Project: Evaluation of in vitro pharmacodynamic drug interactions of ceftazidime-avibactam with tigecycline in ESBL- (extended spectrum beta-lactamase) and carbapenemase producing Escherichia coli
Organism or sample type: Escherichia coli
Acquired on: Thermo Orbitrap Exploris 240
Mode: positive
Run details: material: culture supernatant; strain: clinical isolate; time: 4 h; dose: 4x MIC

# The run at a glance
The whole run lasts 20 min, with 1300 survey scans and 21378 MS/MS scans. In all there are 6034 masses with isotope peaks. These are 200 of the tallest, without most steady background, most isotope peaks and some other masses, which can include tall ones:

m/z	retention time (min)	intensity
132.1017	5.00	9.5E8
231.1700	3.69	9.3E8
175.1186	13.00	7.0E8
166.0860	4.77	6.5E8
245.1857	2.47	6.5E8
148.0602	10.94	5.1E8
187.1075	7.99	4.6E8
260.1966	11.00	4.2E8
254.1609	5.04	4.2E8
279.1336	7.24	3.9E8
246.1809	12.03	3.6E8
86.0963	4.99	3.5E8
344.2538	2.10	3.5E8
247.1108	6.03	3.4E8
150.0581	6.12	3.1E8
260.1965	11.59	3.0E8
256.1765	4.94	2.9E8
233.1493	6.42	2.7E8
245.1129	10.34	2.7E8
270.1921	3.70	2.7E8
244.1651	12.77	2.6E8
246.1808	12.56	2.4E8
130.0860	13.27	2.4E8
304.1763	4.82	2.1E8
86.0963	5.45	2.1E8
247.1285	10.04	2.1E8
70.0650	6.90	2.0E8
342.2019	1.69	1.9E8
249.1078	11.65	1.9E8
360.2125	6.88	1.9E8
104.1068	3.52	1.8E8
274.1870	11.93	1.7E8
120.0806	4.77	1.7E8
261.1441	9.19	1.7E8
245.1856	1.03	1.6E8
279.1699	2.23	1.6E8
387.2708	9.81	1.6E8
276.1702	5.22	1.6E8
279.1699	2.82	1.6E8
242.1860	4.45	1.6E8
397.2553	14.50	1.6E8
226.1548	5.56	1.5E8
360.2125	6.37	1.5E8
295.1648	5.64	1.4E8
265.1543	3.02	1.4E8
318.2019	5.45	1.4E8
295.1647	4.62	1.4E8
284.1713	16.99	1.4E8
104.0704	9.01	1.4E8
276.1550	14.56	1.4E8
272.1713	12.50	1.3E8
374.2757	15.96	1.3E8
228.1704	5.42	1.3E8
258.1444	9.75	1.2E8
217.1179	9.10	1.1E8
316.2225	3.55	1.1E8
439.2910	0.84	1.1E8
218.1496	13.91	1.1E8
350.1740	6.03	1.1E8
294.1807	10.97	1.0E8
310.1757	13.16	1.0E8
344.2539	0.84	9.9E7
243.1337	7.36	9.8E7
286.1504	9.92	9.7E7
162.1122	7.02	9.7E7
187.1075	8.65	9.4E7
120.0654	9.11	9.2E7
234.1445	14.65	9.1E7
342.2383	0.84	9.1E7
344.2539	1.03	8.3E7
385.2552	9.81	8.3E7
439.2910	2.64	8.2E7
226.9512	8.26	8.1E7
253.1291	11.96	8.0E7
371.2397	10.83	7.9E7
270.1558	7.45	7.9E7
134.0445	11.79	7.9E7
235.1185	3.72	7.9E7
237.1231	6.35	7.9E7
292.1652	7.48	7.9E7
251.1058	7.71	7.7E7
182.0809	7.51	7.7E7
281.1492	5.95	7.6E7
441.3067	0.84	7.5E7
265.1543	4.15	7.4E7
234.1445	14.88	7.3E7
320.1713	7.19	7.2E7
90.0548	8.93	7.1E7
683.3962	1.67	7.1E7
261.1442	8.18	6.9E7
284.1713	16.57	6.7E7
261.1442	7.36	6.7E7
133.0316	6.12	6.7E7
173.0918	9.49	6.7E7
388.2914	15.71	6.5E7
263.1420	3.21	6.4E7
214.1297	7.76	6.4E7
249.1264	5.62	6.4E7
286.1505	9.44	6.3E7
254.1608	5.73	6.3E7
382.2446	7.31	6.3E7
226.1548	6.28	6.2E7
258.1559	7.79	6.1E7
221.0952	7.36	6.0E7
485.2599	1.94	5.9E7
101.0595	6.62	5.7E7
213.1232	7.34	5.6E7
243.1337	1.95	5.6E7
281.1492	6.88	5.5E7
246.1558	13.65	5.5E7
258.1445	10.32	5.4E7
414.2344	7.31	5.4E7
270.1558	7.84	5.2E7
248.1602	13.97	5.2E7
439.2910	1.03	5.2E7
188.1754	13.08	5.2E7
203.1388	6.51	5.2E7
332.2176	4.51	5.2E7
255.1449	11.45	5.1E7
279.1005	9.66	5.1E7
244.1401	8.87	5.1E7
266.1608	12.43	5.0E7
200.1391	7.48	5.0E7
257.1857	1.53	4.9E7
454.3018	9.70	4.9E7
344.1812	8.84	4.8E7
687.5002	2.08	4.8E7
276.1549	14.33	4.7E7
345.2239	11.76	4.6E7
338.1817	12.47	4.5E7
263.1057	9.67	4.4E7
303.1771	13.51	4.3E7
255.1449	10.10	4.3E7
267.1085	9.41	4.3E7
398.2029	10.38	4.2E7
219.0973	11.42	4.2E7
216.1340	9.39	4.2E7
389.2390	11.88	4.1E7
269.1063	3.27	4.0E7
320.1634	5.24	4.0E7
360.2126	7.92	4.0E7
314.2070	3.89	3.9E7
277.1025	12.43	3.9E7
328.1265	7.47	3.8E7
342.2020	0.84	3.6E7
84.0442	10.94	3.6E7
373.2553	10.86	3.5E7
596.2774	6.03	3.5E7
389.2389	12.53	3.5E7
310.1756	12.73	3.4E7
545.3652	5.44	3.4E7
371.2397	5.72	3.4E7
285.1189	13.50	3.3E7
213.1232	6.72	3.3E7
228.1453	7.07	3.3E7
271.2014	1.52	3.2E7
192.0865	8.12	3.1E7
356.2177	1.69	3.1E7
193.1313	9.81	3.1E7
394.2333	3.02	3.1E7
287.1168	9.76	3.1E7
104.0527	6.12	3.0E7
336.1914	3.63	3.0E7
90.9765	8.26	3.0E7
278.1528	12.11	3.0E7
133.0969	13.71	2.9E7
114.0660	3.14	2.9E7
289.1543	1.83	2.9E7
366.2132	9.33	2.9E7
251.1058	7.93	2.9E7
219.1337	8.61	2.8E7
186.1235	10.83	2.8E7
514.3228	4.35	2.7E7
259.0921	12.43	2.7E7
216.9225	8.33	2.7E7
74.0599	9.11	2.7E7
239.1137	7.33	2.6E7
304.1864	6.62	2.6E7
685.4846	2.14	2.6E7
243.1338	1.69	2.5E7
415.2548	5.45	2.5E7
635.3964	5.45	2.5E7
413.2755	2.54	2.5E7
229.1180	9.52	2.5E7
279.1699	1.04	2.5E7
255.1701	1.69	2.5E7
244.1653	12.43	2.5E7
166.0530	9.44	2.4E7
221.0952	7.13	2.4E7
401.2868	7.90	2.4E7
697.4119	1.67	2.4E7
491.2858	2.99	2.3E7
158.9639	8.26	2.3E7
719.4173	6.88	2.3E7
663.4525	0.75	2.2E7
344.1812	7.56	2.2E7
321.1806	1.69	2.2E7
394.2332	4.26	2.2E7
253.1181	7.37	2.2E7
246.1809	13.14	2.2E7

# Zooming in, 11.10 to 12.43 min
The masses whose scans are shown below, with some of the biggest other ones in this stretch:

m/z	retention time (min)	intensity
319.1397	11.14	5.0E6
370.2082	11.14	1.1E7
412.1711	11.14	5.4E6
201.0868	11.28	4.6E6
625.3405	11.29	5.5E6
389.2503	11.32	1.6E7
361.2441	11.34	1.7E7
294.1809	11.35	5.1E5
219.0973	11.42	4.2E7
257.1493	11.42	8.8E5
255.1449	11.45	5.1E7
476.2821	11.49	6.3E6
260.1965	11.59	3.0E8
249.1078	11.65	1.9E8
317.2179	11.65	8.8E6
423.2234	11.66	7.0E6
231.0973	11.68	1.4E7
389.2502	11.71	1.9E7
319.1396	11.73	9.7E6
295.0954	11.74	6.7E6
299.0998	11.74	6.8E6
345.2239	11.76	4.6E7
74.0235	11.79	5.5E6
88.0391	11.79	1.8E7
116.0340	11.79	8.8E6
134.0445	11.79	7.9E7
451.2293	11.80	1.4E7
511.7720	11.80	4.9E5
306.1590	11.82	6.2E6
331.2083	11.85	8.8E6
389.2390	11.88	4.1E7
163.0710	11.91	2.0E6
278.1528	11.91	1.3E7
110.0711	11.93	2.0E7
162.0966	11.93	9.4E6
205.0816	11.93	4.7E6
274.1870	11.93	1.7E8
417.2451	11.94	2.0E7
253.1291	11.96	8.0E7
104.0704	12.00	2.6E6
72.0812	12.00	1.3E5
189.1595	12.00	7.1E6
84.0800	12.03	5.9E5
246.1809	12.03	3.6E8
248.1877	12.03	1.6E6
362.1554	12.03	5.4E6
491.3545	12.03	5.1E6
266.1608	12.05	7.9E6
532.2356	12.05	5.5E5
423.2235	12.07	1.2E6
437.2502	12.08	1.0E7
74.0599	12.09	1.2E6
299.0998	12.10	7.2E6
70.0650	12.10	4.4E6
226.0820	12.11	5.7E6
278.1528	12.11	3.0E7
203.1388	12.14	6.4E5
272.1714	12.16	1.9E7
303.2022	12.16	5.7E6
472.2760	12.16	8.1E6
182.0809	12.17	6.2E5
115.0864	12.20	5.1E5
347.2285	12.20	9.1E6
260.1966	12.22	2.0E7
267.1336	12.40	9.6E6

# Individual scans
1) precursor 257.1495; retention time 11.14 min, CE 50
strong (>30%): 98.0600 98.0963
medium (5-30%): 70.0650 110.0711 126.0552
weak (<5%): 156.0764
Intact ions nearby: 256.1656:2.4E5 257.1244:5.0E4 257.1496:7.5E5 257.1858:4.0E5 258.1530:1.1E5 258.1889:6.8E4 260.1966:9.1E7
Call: Ion C12H21N2O4+, likely [M+H]+ of C12H20N2O4; structure open. Estimated probability 0.75. Likely class: Carboxylic acids and derivatives.
Possible structures for C12H20N2O4 [M+H]+ (probability): CCC(C)C(NC(=O)CN1CCCC1=O)C(=O)O (0.10); CC(C)CC(NC(=O)C1CCCN1C=O)C(=O)O (in silico) (0.06); CCC(C)C(NC(=O)C1CCCN1C=O)C(=O)O (in silico) (0.05); CC(C)CC(NC(=O)CN1CCCC1=O)C(=O)O (0.03); not listed (0.76)
Peak assignments: 70.0650 C4H8N+; 98.0600 C5H8NO+; 98.0963 C6H12N+; 126.0552 C6H8NO2+

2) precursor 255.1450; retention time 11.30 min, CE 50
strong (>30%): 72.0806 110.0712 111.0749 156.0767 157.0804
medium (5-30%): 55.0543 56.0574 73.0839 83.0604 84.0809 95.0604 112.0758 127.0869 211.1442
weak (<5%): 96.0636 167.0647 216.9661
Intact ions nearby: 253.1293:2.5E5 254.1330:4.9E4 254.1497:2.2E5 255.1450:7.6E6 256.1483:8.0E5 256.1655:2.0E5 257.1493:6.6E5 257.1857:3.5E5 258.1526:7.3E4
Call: Ion C11H19N4O3+, likely [M+H]+ of C11H18N4O3; structure open. Estimated probability 0.99.
Possible structures for C11H18N4O3 [M+H]+ (probability): valylhistidine, CC(C)C(N)C(=O)NC(Cc1cnc[nH]1)C(=O)O (0.50); not listed (0.50)
Peak assignments: 55.0543 C4H7+; 72.0806 C4H10N+; 83.0604 C4H7N2+; 84.0809 C5H10N+; 95.0604 C5H7N2+; 110.0712 C5H8N3+; 127.0869 C6H11N2O+; 156.0767 C6H10N3O2+ (loss of C5H9NO)

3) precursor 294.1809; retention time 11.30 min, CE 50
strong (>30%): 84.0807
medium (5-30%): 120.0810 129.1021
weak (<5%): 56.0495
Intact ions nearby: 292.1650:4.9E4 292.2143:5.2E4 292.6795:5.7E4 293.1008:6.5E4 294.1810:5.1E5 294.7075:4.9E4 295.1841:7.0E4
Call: Ion C15H24N3O3+, likely [M+H]+ of C15H23N3O3; structure open. Estimated probability 0.99.
Possible structures for C15H23N3O3 [M+H]+ (probability): Lysylphenylalanine, NCCCCC(N)C(=O)NC(Cc1ccccc1)C(=O)O (0.53); phenylalanyllysine, NCCCCC(NC(=O)C(N)Cc1ccccc1)C(=O)O (0.06); not listed (0.41)
Peak assignments: 56.0495 C3H6N+; 84.0807 C5H10N+; 120.0810 C8H10N+; 129.1021 C6H13N2O+

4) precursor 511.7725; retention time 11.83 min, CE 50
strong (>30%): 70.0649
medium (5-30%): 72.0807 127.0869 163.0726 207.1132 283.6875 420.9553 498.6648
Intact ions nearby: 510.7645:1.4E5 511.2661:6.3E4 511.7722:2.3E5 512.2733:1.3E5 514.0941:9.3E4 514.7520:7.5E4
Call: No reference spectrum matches. Formula: undetermined. By mass alone: 127.0869 C6H11N2O+, 72.0807 C4H10N+, 70.0649 C4H8N+. Often a marker: 70.0649 (proline immonium); isomers are possible.

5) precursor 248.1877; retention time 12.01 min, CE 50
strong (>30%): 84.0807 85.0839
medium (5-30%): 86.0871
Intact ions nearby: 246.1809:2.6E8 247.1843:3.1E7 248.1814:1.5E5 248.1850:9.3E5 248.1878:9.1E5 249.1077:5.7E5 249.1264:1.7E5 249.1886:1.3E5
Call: Tentative composition C11H24N3O3+. What was isolated is the M+2 isotope of that ion. Estimated probability 0.69. The spectrum may be mixed.

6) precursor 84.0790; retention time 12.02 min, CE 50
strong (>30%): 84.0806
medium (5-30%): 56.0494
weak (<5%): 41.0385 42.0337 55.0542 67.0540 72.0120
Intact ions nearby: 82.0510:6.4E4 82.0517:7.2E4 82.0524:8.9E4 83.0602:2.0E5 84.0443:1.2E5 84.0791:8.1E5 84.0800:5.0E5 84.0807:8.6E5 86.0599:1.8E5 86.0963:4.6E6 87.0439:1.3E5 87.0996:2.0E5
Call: Ion C5H10N+, likely [M+H]+ of C5H9N; structure open. Estimated probability 0.87. The spectrum may be mixed.
Possible structures for C5H9N [M+H]+ (probability): Pentanenitrile, CCCCC#N (0.11); 2-ethyl-3-methyl-2H-azirine, CCC1N=C1C (0.05); 2-Methylbutyronitrile, CCC(C)C#N (0.05); not listed (0.79)
Peak assignments: 41.0385 C3H5+ (loss of C2H5N); 42.0337 C2H4N+ (loss of C3H6); 55.0542 C4H7+ (loss of CH3N); 56.0494 C3H6N+ (loss of C2H4); 67.0540 C5H7+ (loss of NH3); 84.0806 C5H10N+ (precursor)

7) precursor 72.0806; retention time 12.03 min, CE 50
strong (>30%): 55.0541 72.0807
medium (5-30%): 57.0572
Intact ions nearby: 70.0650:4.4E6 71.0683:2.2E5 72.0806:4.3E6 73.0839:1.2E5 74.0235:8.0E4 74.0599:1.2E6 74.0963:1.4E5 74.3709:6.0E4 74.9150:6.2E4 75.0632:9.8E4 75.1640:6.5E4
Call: The ion is C4H10N+. Estimated probability 1.00.
Peak assignments: 55.0541 C4H7+ (loss of NH3); 72.0807 C4H10N+ (precursor)

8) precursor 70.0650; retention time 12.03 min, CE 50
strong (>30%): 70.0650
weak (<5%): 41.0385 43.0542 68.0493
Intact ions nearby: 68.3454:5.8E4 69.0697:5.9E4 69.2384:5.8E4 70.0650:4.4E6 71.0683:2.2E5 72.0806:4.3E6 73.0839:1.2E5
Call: The ion is C4H8N+. May be an in-source fragment. Estimated probability 0.99.
Peak assignments: 41.0385 C3H5+ (loss of CH3N); 43.0542 C3H7+ (loss of HCN); 70.0650 C4H8N+ (precursor)

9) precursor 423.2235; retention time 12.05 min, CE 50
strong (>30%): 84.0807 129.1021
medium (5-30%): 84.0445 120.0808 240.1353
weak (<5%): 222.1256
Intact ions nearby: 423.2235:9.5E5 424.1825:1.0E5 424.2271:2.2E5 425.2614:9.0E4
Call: [M+H]+ of C20H30N4O6; probably Glu-Lys-Phe, NCCCCC(NC(=O)C(N)CCC(=O)O)C(=O)NC(Cc1ccccc1)C(=O)O or a near isomer. Estimated probability 0.73.
Peak assignments: 84.0445 C4H6NO+; 84.0807 C5H10N+; 120.0808 C8H10N+; 129.1021 C6H13N2O+

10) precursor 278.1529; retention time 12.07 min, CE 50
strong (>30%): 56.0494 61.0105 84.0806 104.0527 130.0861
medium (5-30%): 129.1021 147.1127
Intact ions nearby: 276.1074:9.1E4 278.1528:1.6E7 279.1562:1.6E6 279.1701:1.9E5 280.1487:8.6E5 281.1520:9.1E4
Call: Tentatively methionyllysine, CSCCC(N)C(=O)NC(CCCCN)C(=O)O or a related isomer (C11H23N3O3S, [M+H]+). Estimated probability 0.66.
Peak assignments: 56.0494 C3H6N+; 61.0105 C2H5S+; 84.0806 C5H10N+; 104.0527 C4H10NS+; 129.1021 C6H13N2O+; 130.0861 C6H12NO2+; 147.1127 C6H15N2O2+

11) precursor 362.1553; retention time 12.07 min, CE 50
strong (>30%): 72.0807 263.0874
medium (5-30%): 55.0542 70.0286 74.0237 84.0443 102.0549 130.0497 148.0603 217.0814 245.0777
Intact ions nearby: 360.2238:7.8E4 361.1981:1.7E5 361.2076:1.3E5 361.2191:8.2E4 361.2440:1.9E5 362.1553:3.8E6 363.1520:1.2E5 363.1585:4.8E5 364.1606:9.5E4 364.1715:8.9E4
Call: Tentatively Val-Asp-Glu, CC(C)C(N)C(=O)NC(CC(=O)O)C(=O)NC(CCC(=O)O)C(=O)O or a related isomer (C14H23N3O8, [M+H]+). Estimated probability 0.53.
Possible structures for C14H23N3O8 [M+H]+ (probability): Val-Asp-Glu, CC(C)C(N)C(=O)NC(CC(=O)O)C(=O)NC(CCC(=O)O)C(=O)O (0.26); CC(C)C(N)C(=O)NC(CC(=O)NC(CCC(=O)O)C(=O)O)C(=O)O (in silico) (0.04); not listed (0.70)
Peak assignments: 55.0542 C4H7+; 70.0286 C3H4NO+; 72.0807 C4H10N+; 74.0237 C2H4NO2+; 84.0443 C4H6NO+; 102.0549 C4H8NO2+; 130.0497 C5H8NO3+; 148.0603 C5H10NO4+; 217.0814 C8H13N2O5+; 263.0874 C9H15N2O7+ (loss of C5H9NO)

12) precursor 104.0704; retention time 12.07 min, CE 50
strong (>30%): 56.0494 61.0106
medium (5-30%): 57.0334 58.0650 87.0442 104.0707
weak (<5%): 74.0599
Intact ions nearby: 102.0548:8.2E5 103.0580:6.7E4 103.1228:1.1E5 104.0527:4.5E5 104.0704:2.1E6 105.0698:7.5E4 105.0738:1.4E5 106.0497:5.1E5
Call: Ion C4H10NO2+, likely [M+H]+ of C4H9NO2; structure open. Estimated probability 0.86.
Possible structures for C4H9NO2 [M+H]+ (probability): (3-aminooxetan-3-yl)methanol, NC1(CO)COC1 (0.11); not listed (0.89)
Peak assignments: 56.0494 C3H6N+ (loss of CH4O2); 57.0334 C3H5O+ (loss of CH5NO); 58.0650 C3H8N+ (loss of CH2O2); 74.0599 C3H8NO+ (loss of CH2O); 87.0442 C4H7O2+ (loss of NH3); 104.0707 C4H10NO2+ (precursor)

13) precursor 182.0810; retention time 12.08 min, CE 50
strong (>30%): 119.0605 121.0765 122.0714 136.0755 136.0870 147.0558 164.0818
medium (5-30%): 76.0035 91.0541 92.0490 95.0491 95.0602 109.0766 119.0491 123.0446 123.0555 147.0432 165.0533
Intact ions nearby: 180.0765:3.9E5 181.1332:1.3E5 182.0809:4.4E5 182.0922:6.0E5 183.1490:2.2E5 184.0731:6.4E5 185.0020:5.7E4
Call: The ion is C9H12NO3+. The spectrum may be mixed.

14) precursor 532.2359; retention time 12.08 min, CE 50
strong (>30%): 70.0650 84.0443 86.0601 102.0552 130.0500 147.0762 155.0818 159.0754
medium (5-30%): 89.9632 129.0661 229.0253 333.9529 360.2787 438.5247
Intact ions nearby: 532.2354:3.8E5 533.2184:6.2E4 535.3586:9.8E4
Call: Tentative composition C20H34N7O10+. Estimated probability 0.65.
Possible structures for C20H33N7O10 [M+H]+ (probability): NC(=O)CCC(NC(=O)C(CCC(N)=O)NC(=O)C(CCC(N)=O)NC(=O)C(N)CCC(=O)O)C(=O)O (in silico) (0.11); not listed (0.89)
Peak assignments: 70.0650 C4H8N+; 84.0443 C4H6NO+; 86.0601 C4H8NO+; 102.0552 C4H8NO2+; 129.0661 C5H9N2O2+; 130.0500 C5H8NO3+; 147.0762 C5H11N2O3+; 155.0818 C7H11N2O2+; 159.0754 C6H11N2O3+

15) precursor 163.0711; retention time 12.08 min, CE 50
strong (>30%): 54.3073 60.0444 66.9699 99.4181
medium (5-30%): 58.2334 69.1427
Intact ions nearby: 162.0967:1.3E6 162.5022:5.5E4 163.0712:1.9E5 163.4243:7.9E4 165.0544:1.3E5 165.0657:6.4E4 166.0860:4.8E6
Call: The ion is C5H11N2O4+. This scan alone may not settle the call. Some main peaks are unassigned, so the spectrum may be mixed.

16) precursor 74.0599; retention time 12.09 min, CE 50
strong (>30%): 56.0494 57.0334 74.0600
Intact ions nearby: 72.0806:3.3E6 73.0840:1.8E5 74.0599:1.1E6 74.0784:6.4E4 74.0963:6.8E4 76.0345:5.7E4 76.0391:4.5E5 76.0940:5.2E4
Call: Ion C3H8NO+, likely [M+H]+ of C3H7NO; structure open. Estimated probability 0.92.
Possible structures for C3H7NO [M+H]+ (probability): Aminoacetone, CC(=O)CN (0.15); Propanamide, CCC(N)=O (0.09); 2-aminoprop-2-en-1-ol, C=C(N)CO (0.08); not listed (0.68)
Peak assignments: 56.0494 C3H6N+ (loss of H2O); 57.0334 C3H5O+ (loss of NH3); 74.0600 C3H8NO+ (precursor)

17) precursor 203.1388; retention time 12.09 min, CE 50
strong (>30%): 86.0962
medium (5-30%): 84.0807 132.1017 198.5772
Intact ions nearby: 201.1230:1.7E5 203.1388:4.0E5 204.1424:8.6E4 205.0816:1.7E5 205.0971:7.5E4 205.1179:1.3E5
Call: Ion C9H19N2O3+, likely [M+H]+ of C9H18N2O3; structure open. Estimated probability 0.98.
Possible structures for C9H18N2O3 [M+H]+ (probability): Ala-Leu, CC(C)CC(NC(=O)C(C)N)C(=O)O (0.39); Ala-Ile, CCC(C)C(NC(=O)C(C)N)C(=O)O (0.10); not listed (0.51)
Peak assignments: 84.0807 C5H10N+; 86.0962 C5H12N+; 132.1017 C6H14NO2+ (loss of C3H5NO)

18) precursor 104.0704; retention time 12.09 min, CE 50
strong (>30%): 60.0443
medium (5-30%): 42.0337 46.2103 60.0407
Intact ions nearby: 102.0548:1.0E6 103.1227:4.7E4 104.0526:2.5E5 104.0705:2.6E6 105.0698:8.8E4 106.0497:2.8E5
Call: Ion C4H10NO2+, likely [M+H]+ of C4H9NO2; structure open. Estimated probability 0.77.
Peak assignments: 42.0337 C2H4N+ (loss of C2H6O2); 60.0443 C2H6NO+ (loss of C2H4O)

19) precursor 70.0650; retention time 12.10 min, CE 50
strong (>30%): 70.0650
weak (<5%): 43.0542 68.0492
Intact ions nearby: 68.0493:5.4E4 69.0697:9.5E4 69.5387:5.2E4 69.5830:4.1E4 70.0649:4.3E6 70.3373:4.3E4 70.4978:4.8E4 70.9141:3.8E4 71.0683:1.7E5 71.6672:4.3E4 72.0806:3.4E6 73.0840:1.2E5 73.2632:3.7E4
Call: The ion is C4H8N+. May be an in-source fragment. Estimated probability 0.99.
Peak assignments: 43.0542 C3H7+ (loss of HCN); 70.0650 C4H8N+ (precursor)

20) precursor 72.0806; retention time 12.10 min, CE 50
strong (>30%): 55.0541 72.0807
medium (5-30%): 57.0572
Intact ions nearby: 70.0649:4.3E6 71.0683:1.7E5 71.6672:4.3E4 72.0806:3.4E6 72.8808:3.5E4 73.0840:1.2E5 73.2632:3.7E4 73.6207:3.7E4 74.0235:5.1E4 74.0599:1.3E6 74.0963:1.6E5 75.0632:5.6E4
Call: The ion is C4H10N+. May be an in-source fragment. Estimated probability 1.00.
Peak assignments: 55.0541 C4H7+ (loss of NH3); 72.0807 C4H10N+ (precursor)

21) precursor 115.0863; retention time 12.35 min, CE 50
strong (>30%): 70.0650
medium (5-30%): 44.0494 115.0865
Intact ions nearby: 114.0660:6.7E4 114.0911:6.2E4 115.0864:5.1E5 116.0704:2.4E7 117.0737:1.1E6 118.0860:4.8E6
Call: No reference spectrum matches. Formula: undetermined. Mass differences fit CH3NO to 70.0650. By mass alone: 70.0650 C4H8N+, 44.0494 C2H6N+. Often a marker: 70.0650 (proline immonium); isomers are possible.

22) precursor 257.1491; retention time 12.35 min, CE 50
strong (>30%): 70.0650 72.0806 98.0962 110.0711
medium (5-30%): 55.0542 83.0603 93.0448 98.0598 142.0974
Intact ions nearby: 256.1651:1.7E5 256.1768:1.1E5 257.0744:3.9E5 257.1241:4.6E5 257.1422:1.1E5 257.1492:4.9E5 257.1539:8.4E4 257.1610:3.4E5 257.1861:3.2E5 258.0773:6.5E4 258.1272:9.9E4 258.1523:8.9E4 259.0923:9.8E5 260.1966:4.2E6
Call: Tentative composition C12H21N2O4+. Estimated probability 0.69. The spectrum may be mixed.
Peak assignments: 55.0542 C4H7+; 70.0650 C4H8N+; 72.0806 C4H10N+; 83.0603 C4H7N2+; 93.0448 C5H5N2+; 98.0598 C5H8NO+; 98.0962 C6H12N+

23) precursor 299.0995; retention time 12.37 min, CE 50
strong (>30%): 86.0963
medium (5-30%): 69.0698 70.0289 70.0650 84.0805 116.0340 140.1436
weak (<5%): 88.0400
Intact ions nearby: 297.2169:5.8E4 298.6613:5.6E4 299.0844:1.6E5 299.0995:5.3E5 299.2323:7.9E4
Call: Ion C9H20N2O7P+, likely [M+H]+ of C9H19N2O7P; structure open. Estimated probability 0.98.
Possible structures for C9H19N2O7P [M+H]+ (probability): CCC(C)C(N)C(=O)NC(COP(=O)(O)O)C(=O)O (in silico) (0.19); CC(C)CC(N)C(=O)NC(COP(=O)(O)O)C(=O)O (in silico) (0.04); not listed (0.77)
Peak assignments: 69.0698 C5H9+; 70.0289 C3H4NO+; 70.0650 C4H8N+; 84.0805 C5H10N+; 86.0963 C5H12N+; 88.0400 C3H6NO2+; 116.0340 C4H6NO3+; 140.1436 C9H18N+

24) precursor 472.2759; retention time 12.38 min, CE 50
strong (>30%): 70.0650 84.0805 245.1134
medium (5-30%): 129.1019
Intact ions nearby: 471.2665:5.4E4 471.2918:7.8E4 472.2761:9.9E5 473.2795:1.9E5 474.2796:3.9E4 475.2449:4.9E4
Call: The ion is C21H38N5O7+. Estimated probability 1.00.
Peak assignments: 70.0650 C4H8N+; 84.0805 C5H10N+; 129.1019 C6H13N2O+; 245.1134 C10H17N2O5+

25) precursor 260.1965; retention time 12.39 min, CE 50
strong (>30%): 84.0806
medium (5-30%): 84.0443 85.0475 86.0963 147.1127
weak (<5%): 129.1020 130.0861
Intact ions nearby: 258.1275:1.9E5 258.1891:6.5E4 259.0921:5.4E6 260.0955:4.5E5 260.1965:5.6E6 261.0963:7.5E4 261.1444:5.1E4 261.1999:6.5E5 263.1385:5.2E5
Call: H-Lys-Leu-OH, C12H25N3O3, [M+H]+, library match (level 2). SMILES C(CC(C)C)(NC(=O)C(N)CCCCN)C(=O)O Alternative with the same formula: Lysyl-Isoleucine (CCC(C)C(NC(=O)C(N)CCCCN)C(=O)O).
Peak assignments: 84.0806 C5H10N+; 86.0963 C5H12N+; 129.1020 C6H13N2O+; 130.0861 C6H12NO2+; 147.1127 C6H15N2O2+

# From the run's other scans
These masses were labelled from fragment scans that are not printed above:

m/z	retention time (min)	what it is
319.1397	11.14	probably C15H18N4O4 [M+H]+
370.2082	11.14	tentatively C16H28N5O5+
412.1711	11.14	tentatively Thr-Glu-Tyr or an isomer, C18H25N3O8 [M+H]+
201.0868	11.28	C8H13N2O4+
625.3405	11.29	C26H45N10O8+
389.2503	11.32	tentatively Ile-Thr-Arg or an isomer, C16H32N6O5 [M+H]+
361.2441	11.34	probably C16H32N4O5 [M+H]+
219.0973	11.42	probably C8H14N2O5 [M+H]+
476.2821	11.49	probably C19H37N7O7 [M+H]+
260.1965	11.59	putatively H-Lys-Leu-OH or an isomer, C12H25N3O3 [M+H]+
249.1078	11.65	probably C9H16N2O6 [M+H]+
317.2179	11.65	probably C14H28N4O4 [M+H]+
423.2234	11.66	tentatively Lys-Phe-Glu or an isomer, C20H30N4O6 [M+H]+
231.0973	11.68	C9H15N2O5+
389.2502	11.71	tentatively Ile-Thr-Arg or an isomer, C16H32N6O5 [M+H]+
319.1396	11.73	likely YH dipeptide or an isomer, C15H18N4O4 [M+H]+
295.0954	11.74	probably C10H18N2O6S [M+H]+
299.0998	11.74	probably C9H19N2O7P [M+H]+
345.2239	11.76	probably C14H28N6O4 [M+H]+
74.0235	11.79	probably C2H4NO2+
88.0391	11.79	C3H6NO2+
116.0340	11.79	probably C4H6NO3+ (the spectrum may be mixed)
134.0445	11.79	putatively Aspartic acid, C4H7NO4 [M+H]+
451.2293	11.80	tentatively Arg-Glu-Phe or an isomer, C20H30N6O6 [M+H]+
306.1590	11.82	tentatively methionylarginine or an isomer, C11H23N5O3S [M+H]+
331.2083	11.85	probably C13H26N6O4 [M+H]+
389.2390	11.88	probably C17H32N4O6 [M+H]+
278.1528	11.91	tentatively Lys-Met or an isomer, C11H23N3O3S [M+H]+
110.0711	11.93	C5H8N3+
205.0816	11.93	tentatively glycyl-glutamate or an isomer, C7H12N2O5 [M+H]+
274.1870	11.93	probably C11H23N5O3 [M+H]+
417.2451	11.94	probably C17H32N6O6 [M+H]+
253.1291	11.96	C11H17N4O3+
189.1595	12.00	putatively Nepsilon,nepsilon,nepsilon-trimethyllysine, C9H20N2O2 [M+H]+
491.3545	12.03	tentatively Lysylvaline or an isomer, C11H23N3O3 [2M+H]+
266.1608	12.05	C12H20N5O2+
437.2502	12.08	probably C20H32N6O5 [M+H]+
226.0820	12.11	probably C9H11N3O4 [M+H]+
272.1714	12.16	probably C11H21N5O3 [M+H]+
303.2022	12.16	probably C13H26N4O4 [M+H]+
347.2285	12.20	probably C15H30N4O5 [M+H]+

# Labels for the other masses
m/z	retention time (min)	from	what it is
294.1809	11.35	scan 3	probably C15H23N3O3 [M+H]+
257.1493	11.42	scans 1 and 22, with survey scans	probably an isotope peak of 255.1449, and not the ion that its scan alone suggests
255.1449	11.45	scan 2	probably C11H18N4O3 [M+H]+
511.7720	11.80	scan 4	no label
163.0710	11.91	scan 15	probably C5H11N2O4+ (the spectrum may be mixed)
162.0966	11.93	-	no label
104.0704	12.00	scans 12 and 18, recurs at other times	probably C4H9NO2 [M+H]+ (perhaps background, or a peak's tail)
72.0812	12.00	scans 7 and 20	C4H10N+
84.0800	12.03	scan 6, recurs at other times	probably C5H9N [M+H]+ (the spectrum may be mixed) (perhaps background, or a peak's tail)
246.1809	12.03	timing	probably [M+H]+ of the molecule that gives 491.3545 (tentatively Lysylvaline or an isomer)
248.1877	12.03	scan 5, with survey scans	probably an isotope peak of 246.1809
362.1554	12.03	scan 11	tentatively Val-Asp-Glu or an isomer, C14H23N3O8 [M+H]+
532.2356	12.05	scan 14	tentatively C20H34N7O10+
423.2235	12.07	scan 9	likely Glu-Lys-Phe or an isomer, C20H30N4O6 [M+H]+
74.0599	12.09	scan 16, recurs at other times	probably C3H7NO [M+H]+ (perhaps background, or a peak's tail)
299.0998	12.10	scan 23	probably C9H19N2O7P [M+H]+
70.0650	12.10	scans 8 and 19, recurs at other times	C4H8N+ (perhaps background, or a peak's tail)
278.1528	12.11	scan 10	tentatively methionyllysine or an isomer, C11H23N3O3S [M+H]+
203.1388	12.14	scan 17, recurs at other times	probably C9H18N2O3 [M+H]+ (perhaps background, or a peak's tail)
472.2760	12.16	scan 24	C21H38N5O7+
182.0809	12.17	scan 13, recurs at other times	probably C9H12NO3+ (the spectrum may be mixed) (perhaps background, or a peak's tail)
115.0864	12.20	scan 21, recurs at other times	no label (perhaps background, or a peak's tail)
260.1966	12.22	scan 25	putatively H-Lys-Leu-OH or an isomer, C12H25N3O3 [M+H]+
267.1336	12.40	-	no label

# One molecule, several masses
- At 12.03 min, 2 masses probably come from one molecule, tentatively Lysylvaline or an isomer (C11H23N3O3): 491.3545 [2M+H]+ and 246.1809 [M+H]+.